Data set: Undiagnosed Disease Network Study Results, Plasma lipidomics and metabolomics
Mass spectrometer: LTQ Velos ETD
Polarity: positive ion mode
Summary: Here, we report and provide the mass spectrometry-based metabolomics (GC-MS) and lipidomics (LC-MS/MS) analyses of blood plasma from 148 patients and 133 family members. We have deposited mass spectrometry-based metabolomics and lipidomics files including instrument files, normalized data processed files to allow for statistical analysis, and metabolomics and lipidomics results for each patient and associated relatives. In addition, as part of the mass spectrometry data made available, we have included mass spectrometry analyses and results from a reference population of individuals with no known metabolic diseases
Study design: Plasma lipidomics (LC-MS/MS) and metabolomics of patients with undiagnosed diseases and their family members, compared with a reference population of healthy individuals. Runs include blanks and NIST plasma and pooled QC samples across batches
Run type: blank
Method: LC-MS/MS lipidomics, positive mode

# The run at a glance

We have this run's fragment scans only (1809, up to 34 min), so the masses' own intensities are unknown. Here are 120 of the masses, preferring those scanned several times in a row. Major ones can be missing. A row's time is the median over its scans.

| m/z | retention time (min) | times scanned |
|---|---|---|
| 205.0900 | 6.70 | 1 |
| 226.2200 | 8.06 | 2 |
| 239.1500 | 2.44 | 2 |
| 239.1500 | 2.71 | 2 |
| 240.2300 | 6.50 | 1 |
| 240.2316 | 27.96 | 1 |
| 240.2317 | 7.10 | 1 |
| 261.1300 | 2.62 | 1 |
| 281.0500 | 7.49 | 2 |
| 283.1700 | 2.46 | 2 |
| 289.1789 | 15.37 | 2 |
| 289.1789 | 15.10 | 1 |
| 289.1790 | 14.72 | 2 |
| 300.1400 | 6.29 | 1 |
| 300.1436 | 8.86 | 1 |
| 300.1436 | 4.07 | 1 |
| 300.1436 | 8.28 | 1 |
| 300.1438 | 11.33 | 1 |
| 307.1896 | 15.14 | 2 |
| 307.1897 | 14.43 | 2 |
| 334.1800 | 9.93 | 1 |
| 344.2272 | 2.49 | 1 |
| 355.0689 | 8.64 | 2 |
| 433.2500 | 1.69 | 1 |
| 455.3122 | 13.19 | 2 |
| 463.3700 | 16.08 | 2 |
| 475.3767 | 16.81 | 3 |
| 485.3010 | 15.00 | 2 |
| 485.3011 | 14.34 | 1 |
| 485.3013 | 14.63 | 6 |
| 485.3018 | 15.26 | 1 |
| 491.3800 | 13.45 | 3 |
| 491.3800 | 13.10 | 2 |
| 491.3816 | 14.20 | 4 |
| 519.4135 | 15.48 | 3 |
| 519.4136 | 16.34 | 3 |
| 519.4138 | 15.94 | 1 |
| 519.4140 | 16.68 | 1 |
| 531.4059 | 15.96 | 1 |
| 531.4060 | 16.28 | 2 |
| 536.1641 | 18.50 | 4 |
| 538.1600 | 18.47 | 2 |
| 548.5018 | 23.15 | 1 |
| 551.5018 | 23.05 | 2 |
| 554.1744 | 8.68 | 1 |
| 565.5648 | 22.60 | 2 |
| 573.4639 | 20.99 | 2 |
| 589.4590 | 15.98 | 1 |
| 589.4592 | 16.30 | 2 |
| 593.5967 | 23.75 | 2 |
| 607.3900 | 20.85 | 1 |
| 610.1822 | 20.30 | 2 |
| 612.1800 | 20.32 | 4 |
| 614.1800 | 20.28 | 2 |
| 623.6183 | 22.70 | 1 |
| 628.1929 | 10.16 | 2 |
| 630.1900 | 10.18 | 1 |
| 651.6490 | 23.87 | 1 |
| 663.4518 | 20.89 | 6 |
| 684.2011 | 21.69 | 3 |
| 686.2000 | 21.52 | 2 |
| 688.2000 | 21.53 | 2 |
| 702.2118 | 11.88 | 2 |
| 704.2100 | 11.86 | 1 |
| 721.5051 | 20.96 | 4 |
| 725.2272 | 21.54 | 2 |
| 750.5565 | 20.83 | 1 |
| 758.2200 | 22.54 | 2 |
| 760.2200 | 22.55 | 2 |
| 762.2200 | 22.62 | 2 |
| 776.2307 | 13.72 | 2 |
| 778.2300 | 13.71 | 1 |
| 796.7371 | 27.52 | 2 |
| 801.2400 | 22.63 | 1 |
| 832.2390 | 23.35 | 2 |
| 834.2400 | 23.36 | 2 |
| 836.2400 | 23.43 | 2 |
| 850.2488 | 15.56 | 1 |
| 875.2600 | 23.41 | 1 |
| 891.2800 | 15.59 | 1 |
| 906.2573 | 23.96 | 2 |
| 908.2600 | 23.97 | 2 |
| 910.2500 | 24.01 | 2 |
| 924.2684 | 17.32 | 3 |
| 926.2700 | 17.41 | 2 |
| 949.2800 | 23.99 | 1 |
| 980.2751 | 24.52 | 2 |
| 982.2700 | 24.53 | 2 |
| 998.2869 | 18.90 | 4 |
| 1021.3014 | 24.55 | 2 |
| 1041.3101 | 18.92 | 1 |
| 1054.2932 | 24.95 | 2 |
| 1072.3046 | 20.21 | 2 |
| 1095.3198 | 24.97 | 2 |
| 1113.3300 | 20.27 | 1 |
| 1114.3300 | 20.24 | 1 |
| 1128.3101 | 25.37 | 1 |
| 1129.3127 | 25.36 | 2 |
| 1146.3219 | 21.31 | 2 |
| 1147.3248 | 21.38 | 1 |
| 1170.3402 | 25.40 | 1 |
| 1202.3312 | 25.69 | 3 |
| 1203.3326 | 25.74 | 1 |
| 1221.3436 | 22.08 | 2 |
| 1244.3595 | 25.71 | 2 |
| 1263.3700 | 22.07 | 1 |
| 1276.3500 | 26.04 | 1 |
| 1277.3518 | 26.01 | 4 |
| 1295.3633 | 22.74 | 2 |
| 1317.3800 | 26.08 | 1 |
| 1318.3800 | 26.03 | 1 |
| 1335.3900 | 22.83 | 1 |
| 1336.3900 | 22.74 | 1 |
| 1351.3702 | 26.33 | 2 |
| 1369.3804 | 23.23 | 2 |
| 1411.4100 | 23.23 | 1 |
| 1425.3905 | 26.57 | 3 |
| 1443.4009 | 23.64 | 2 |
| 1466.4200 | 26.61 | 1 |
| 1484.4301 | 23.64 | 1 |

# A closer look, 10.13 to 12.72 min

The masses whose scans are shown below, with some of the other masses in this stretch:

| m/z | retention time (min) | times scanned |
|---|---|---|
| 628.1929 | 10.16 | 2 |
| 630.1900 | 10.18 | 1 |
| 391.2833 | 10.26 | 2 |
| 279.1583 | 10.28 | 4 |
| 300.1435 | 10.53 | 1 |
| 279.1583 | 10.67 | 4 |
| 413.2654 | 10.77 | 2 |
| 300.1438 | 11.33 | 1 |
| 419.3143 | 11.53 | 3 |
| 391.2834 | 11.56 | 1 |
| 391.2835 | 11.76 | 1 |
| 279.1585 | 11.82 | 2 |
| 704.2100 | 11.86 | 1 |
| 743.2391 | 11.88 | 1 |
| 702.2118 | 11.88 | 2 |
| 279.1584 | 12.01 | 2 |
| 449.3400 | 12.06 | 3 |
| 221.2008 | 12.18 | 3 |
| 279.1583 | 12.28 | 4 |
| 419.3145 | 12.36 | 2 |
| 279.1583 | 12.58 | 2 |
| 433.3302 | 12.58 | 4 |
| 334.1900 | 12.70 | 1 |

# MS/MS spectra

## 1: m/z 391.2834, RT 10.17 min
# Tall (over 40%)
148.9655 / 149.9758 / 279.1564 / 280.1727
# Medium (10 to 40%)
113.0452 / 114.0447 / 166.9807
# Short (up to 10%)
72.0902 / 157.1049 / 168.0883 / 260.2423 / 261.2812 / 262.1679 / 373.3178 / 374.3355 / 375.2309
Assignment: Tentative composition C24H39O4+. This scan alone may not settle the call. Much of the strong signal is not assigned to this ion.

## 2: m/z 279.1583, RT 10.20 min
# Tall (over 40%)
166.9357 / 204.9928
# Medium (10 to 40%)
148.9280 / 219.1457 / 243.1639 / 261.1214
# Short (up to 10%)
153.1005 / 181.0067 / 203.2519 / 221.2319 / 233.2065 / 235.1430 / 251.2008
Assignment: Ion formula C16H23O4+; adduct and structure open. This scan alone may not settle the call. Much of the strong signal is not assigned to this ion.

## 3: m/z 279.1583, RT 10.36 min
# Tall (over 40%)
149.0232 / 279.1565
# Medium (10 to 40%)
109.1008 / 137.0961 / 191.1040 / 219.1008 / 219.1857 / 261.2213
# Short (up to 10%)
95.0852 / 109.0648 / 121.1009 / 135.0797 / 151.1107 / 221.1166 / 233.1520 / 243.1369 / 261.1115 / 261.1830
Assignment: Ion C16H23O4+, likely [M+H]+ of C16H22O4; structure open.
Assigned peaks:
- 95.0852 C7H11+
- 109.0648 C7H9O+
- 109.1008 C8H13+
- 121.1009 C9H13+
- 135.0797 C9H11O+
- 137.0961 C9H13O+
- 149.0232 C8H5O3+
- 151.1107 C10H15O+
- 219.1008 C13H15O3+ (C3H8O lost)
- 221.1166 C13H17O3+ (C3H6O lost)
- 233.1520 C15H21O2+ (CH2O2 lost)
- 243.1369 C16H19O2+ (2 H2O lost)
- 279.1565 precursor

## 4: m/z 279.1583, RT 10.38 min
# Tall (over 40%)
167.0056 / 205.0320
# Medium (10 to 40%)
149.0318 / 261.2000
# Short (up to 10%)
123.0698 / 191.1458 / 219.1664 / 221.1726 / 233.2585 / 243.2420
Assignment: Ion formula C16H23O4+; adduct and structure open. This scan alone may not settle the call. Much of the strong signal is not assigned to this ion.

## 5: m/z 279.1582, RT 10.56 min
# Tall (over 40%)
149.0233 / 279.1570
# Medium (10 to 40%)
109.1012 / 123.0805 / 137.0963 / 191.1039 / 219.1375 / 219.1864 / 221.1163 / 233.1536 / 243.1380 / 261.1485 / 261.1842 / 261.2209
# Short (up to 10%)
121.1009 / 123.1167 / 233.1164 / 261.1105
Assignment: Ion C16H23O4+, likely [M+H]+ of C16H22O4; structure open.
Candidates for C16H22O4 [M+H]+, with the chance of each:
- Dibutyl phthalate, CCCCOC(=O)c1ccccc1C(=O)OCCCC (16%)
- Octyl hydrogen phthalate, CCCCCCCCOC(=O)c1ccccc1C(=O)O (3%)
- not listed (81%)
Assigned peaks:
- 109.1012 C8H13+
- 121.1009 C9H13+
- 123.0805 C8H11O+
- 123.1167 C9H15+
- 137.0963 C9H13O+
- 149.0233 C8H5O3+
- 219.1375 C14H19O2+ (C2H4O2 lost)
- 221.1163 C13H17O3+ (C3H6O lost)
- 233.1164 C14H17O3+ (C2H6O lost)
- 233.1536 C15H21O2+ (CH2O2 lost)
- 243.1380 C16H19O2+ (2 H2O lost)
- 261.1485 C16H21O3+ (H2O lost)
- 279.1570 precursor

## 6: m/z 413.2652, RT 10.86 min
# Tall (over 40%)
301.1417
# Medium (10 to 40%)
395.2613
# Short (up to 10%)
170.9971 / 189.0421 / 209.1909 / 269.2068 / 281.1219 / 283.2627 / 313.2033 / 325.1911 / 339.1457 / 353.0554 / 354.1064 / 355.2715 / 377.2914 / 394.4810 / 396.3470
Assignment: Tentative composition C24H38NaO4+.
Candidates for C24H38O4 [M+Na]+, with the chance of each:
- Diisooctyl phthalate, CC(C)CCCCCOC(=O)c1ccccc1C(=O)OCCCCCC(C)C (7%)
- Dioctyl Phthalate, CCCCCCCCOC(=O)c1ccccc1C(=O)OCCCCCCCC (5%)
- not listed (88%)
Assigned peaks:
- 283.2627 C18H35O2+
- 301.1417 C16H22NaO4+

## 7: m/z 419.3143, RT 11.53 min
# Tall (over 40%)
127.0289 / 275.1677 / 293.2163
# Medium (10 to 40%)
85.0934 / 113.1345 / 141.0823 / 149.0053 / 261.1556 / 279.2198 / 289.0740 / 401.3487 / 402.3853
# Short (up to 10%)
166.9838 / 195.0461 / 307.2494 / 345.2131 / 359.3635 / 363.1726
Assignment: Ion formula C26H43O4+; adduct and structure open. This scan alone may not settle the call. Much of the strong signal is not assigned to this ion.

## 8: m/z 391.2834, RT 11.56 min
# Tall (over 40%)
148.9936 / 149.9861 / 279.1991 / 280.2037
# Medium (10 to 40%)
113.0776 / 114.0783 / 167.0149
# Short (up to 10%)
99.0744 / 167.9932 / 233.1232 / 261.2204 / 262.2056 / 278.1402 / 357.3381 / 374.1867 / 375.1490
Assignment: Ion formula C24H39O4+; adduct and structure open. This scan alone may not settle the call. Much of the strong signal is not assigned to this ion.

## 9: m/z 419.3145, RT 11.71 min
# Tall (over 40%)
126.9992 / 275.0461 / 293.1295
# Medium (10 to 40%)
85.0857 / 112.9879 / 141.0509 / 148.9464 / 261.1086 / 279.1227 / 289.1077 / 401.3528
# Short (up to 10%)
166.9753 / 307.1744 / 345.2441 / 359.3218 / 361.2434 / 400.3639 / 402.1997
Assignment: Ion formula C26H43O4+; adduct and structure open. This scan alone may not settle the call. Much of the strong signal is not assigned to this ion.

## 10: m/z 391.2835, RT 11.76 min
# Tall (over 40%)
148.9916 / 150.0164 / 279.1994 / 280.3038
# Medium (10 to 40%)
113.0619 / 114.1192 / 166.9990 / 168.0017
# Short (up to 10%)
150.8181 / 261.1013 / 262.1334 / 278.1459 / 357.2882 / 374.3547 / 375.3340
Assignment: Tentative composition C24H39O4+. This scan alone may not settle the call. Much of the strong signal is not assigned to this ion.

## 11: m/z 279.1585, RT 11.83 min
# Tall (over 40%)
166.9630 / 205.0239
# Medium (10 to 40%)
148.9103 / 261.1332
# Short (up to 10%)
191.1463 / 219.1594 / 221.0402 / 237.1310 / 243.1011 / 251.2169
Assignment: Ion formula C16H23O4+; adduct and structure open. This scan alone may not settle the call. Much of the strong signal is not assigned to this ion.

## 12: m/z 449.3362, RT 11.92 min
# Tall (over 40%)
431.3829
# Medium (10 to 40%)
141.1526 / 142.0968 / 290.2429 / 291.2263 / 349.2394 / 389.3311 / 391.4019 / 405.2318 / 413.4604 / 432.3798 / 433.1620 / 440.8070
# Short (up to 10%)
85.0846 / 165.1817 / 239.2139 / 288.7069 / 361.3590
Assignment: Tentative composition C26H45N2O4+. This scan alone may not settle the call. Much of the strong signal is not assigned to this ion.

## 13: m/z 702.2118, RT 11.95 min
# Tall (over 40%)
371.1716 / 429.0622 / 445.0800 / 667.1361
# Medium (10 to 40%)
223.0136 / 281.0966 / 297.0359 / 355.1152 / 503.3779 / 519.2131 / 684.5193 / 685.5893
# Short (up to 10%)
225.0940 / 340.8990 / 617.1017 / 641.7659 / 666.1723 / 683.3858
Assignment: Reads as siloxane background ion. This scan alone may not settle the call.

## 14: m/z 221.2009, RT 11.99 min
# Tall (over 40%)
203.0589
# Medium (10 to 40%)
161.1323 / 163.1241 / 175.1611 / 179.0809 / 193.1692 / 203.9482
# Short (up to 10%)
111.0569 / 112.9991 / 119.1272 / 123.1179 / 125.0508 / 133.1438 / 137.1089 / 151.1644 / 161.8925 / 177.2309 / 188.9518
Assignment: Tentative composition C14H25N2+. This scan alone may not settle the call. Much of the strong signal is not assigned to this ion.

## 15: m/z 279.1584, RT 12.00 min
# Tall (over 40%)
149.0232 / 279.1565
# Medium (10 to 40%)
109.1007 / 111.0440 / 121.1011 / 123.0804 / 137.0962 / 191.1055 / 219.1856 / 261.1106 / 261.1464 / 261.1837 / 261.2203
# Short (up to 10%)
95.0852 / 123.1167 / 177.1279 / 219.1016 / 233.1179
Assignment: Ion C16H23O4+, likely [M+H]+ of C16H22O4; structure open.
Candidates for C16H22O4 [M+H]+, with the chance of each:
- Dibutyl phthalate, CCCCOC(=O)c1ccccc1C(=O)OCCCC (16%)
- Octyl hydrogen phthalate, CCCCCCCCOC(=O)c1ccccc1C(=O)O (6%)
- not listed (78%)
Assigned peaks:
- 95.0852 C7H11+
- 109.1007 C8H13+
- 111.0440 C6H7O2+
- 121.1011 C9H13+
- 123.0804 C8H11O+
- 123.1167 C9H15+
- 137.0962 C9H13O+
- 149.0232 C8H5O3+
- 177.1279 C12H17O+
- 191.1055 C12H15O2+ (C4H8O2 lost)
- 219.1016 C13H15O3+ (C3H8O lost)
- 233.1179 C14H17O3+ (C2H6O lost)
- 279.1565 precursor

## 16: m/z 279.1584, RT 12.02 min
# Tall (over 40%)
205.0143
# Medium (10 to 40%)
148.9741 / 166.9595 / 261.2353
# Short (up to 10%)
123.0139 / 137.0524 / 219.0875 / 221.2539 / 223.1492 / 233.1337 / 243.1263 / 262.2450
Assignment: Ion formula C16H23O4+; adduct and structure open. This scan alone may not settle the call. Much of the strong signal is not assigned to this ion.

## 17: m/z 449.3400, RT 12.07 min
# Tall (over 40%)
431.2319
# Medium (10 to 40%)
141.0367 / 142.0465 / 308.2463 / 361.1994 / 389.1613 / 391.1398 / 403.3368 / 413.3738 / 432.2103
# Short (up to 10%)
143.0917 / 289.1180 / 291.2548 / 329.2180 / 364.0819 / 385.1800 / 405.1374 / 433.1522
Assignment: Tentative composition C26H45N2O4+. This scan alone may not settle the call. Much of the strong signal is not assigned to this ion.

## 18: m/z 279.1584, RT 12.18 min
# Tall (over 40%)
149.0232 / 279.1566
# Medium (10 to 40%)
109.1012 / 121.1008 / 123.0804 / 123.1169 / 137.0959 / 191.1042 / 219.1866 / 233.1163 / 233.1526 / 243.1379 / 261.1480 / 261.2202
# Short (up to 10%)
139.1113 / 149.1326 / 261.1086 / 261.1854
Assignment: Ion C16H23O4+, likely [M+H]+ of C16H22O4; structure open.
Assigned peaks:
- 109.1012 C8H13+
- 121.1008 C9H13+
- 123.0804 C8H11O+
- 123.1169 C9H15+
- 137.0959 C9H13O+
- 139.1113 C9H15O+
- 149.0232 C8H5O3+
- 149.1326 C11H17+
- 233.1163 C14H17O3+ (C2H6O lost)
- 233.1526 C15H21O2+ (CH2O2 lost)
- 243.1379 C16H19O2+ (2 H2O lost)
- 261.1480 C16H21O3+ (H2O lost)
- 279.1566 precursor

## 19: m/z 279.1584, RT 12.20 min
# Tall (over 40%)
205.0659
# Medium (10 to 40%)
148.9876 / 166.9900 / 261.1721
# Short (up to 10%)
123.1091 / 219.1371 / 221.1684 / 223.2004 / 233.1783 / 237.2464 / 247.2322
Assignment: Ion formula C16H23O4+; adduct and structure open. This scan alone may not settle the call. Much of the strong signal is not assigned to this ion.

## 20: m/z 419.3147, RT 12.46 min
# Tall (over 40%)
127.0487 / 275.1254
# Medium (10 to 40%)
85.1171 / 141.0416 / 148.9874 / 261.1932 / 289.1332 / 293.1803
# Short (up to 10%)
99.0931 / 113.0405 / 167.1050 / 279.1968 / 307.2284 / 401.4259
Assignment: Tentative composition C26H43O4+. This scan alone may not settle the call. Much of the strong signal is not assigned to this ion.

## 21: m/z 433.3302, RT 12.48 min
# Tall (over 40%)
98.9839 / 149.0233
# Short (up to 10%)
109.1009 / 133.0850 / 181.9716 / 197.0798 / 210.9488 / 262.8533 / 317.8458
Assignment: Tentative composition C27H45O4+.
Candidates for C27H44O4 [M+H]+, with the chance of each:
- 2-O-decyl 1-O-nonyl benzene-1,2-dicarboxylate, CCCCCCCCCCOC(=O)c1ccccc1C(=O)OCCCCCCCCC (16%)
- not listed (84%)
Assigned peaks:
- 109.1009 C8H13+
- 149.0233 C8H5O3+
- 197.0798 C10H13O4+

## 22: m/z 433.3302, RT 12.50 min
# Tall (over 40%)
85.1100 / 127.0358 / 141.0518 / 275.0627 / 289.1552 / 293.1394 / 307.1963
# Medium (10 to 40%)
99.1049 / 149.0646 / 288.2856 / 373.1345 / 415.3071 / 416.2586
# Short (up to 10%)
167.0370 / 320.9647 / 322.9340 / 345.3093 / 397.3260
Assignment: Tentative composition C27H45O4+. This scan alone may not settle the call. Much of the strong signal is not assigned to this ion.

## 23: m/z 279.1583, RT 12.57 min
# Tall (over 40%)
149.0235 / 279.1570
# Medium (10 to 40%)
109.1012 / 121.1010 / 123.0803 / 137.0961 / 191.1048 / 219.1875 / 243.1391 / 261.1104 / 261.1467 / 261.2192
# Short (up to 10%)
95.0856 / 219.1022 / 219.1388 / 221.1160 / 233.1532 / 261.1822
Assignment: Ion C16H23O4+, likely [M+H]+ of C16H22O4; structure open.
Candidates for C16H22O4 [M+H]+, with the chance of each:
- Dibutyl phthalate, CCCCOC(=O)c1ccccc1C(=O)OCCCC (16%)
- Octyl hydrogen phthalate, CCCCCCCCOC(=O)c1ccccc1C(=O)O (4%)
- not listed (80%)
Assigned peaks:
- 95.0856 C7H11+
- 109.1012 C8H13+
- 121.1010 C9H13+
- 123.0803 C8H11O+
- 137.0961 C9H13O+
- 149.0235 C8H5O3+
- 219.1022 C13H15O3+ (C3H8O lost)
- 219.1388 C14H19O2+ (C2H4O2 lost)
- 221.1160 C13H17O3+ (C3H6O lost)
- 233.1532 C15H21O2+ (CH2O2 lost)
- 243.1391 C16H19O2+ (2 H2O lost)
- 261.1467 C16H21O3+ (H2O lost)
- 279.1570 precursor

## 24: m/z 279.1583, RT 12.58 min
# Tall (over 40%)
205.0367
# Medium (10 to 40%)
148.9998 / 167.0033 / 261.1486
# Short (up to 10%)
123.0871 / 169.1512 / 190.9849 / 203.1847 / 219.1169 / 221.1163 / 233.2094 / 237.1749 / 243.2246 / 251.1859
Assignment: Tentative composition C16H23O4+. Much of the strong signal is not assigned to this ion.

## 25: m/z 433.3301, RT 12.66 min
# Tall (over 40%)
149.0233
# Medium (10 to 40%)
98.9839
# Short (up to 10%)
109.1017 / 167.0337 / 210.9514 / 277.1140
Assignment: Ion C27H45O4+, likely [M+H]+ of C27H44O4; structure open.
Candidates for C27H44O4 [M+H]+, with the chance of each:
- 2-O-decyl 1-O-nonyl benzene-1,2-dicarboxylate, CCCCCCCCCCOC(=O)c1ccccc1C(=O)OCCCCCCCCC (10%)
- not listed (90%)
Assigned peaks:
- 149.0233 C8H5O3+

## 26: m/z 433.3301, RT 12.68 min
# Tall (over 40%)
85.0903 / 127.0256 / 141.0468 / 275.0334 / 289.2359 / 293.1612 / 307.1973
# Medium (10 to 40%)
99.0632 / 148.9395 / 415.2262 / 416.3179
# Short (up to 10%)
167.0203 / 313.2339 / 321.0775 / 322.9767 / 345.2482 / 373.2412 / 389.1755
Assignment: Tentative composition C27H45O4+. This scan alone may not settle the call. Much of the strong signal is not assigned to this ion.

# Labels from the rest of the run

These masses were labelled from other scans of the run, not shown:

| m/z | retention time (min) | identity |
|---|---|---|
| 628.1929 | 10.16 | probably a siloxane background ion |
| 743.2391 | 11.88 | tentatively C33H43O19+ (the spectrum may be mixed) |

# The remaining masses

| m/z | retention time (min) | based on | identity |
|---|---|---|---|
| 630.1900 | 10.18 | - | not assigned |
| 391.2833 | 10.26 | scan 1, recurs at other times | tentatively C24H39O4+ (the spectrum may be mixed) (perhaps background, or a peak's tail) |
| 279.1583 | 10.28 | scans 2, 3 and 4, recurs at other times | probably C16H22O4 [M+H]+ (perhaps background, or a peak's tail) |
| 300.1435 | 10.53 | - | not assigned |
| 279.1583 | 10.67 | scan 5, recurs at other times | probably C16H22O4 [M+H]+ (perhaps background, or a peak's tail) |
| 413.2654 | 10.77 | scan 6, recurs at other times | tentatively C24H38NaO4+ (perhaps background, or a peak's tail) |
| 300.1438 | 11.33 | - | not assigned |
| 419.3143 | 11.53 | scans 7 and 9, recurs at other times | probably C26H43O4+ (the spectrum may be mixed) (perhaps background, or a peak's tail) |
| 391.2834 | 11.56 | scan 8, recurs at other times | probably C24H39O4+ (the spectrum may be mixed) (perhaps background, or a peak's tail) |
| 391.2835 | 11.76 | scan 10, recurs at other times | tentatively C24H39O4+ (the spectrum may be mixed) (perhaps background, or a peak's tail) |
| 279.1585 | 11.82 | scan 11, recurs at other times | probably C16H23O4+ (the spectrum may be mixed) (perhaps background, or a peak's tail) |
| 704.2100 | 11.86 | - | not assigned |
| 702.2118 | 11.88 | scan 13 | probably a siloxane background ion |
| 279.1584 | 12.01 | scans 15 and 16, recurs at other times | probably C16H22O4 [M+H]+ (perhaps background, or a peak's tail) |
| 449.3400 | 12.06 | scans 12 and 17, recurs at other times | tentatively C26H45N2O4+ (the spectrum may be mixed) (perhaps background, or a peak's tail) |
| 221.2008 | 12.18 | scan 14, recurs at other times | tentatively C14H25N2+ (the spectrum may be mixed) (perhaps background, or a peak's tail) |
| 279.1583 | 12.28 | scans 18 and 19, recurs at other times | probably C16H22O4 [M+H]+ (perhaps background, or a peak's tail) |
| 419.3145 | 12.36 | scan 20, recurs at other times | tentatively C26H43O4+ (the spectrum may be mixed) (perhaps background, or a peak's tail) |
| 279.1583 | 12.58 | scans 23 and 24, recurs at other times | probably C16H22O4 [M+H]+ (perhaps background, or a peak's tail) |
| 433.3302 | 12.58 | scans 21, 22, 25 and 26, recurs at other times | probably C27H44O4 [M+H]+ (perhaps background, or a peak's tail) |
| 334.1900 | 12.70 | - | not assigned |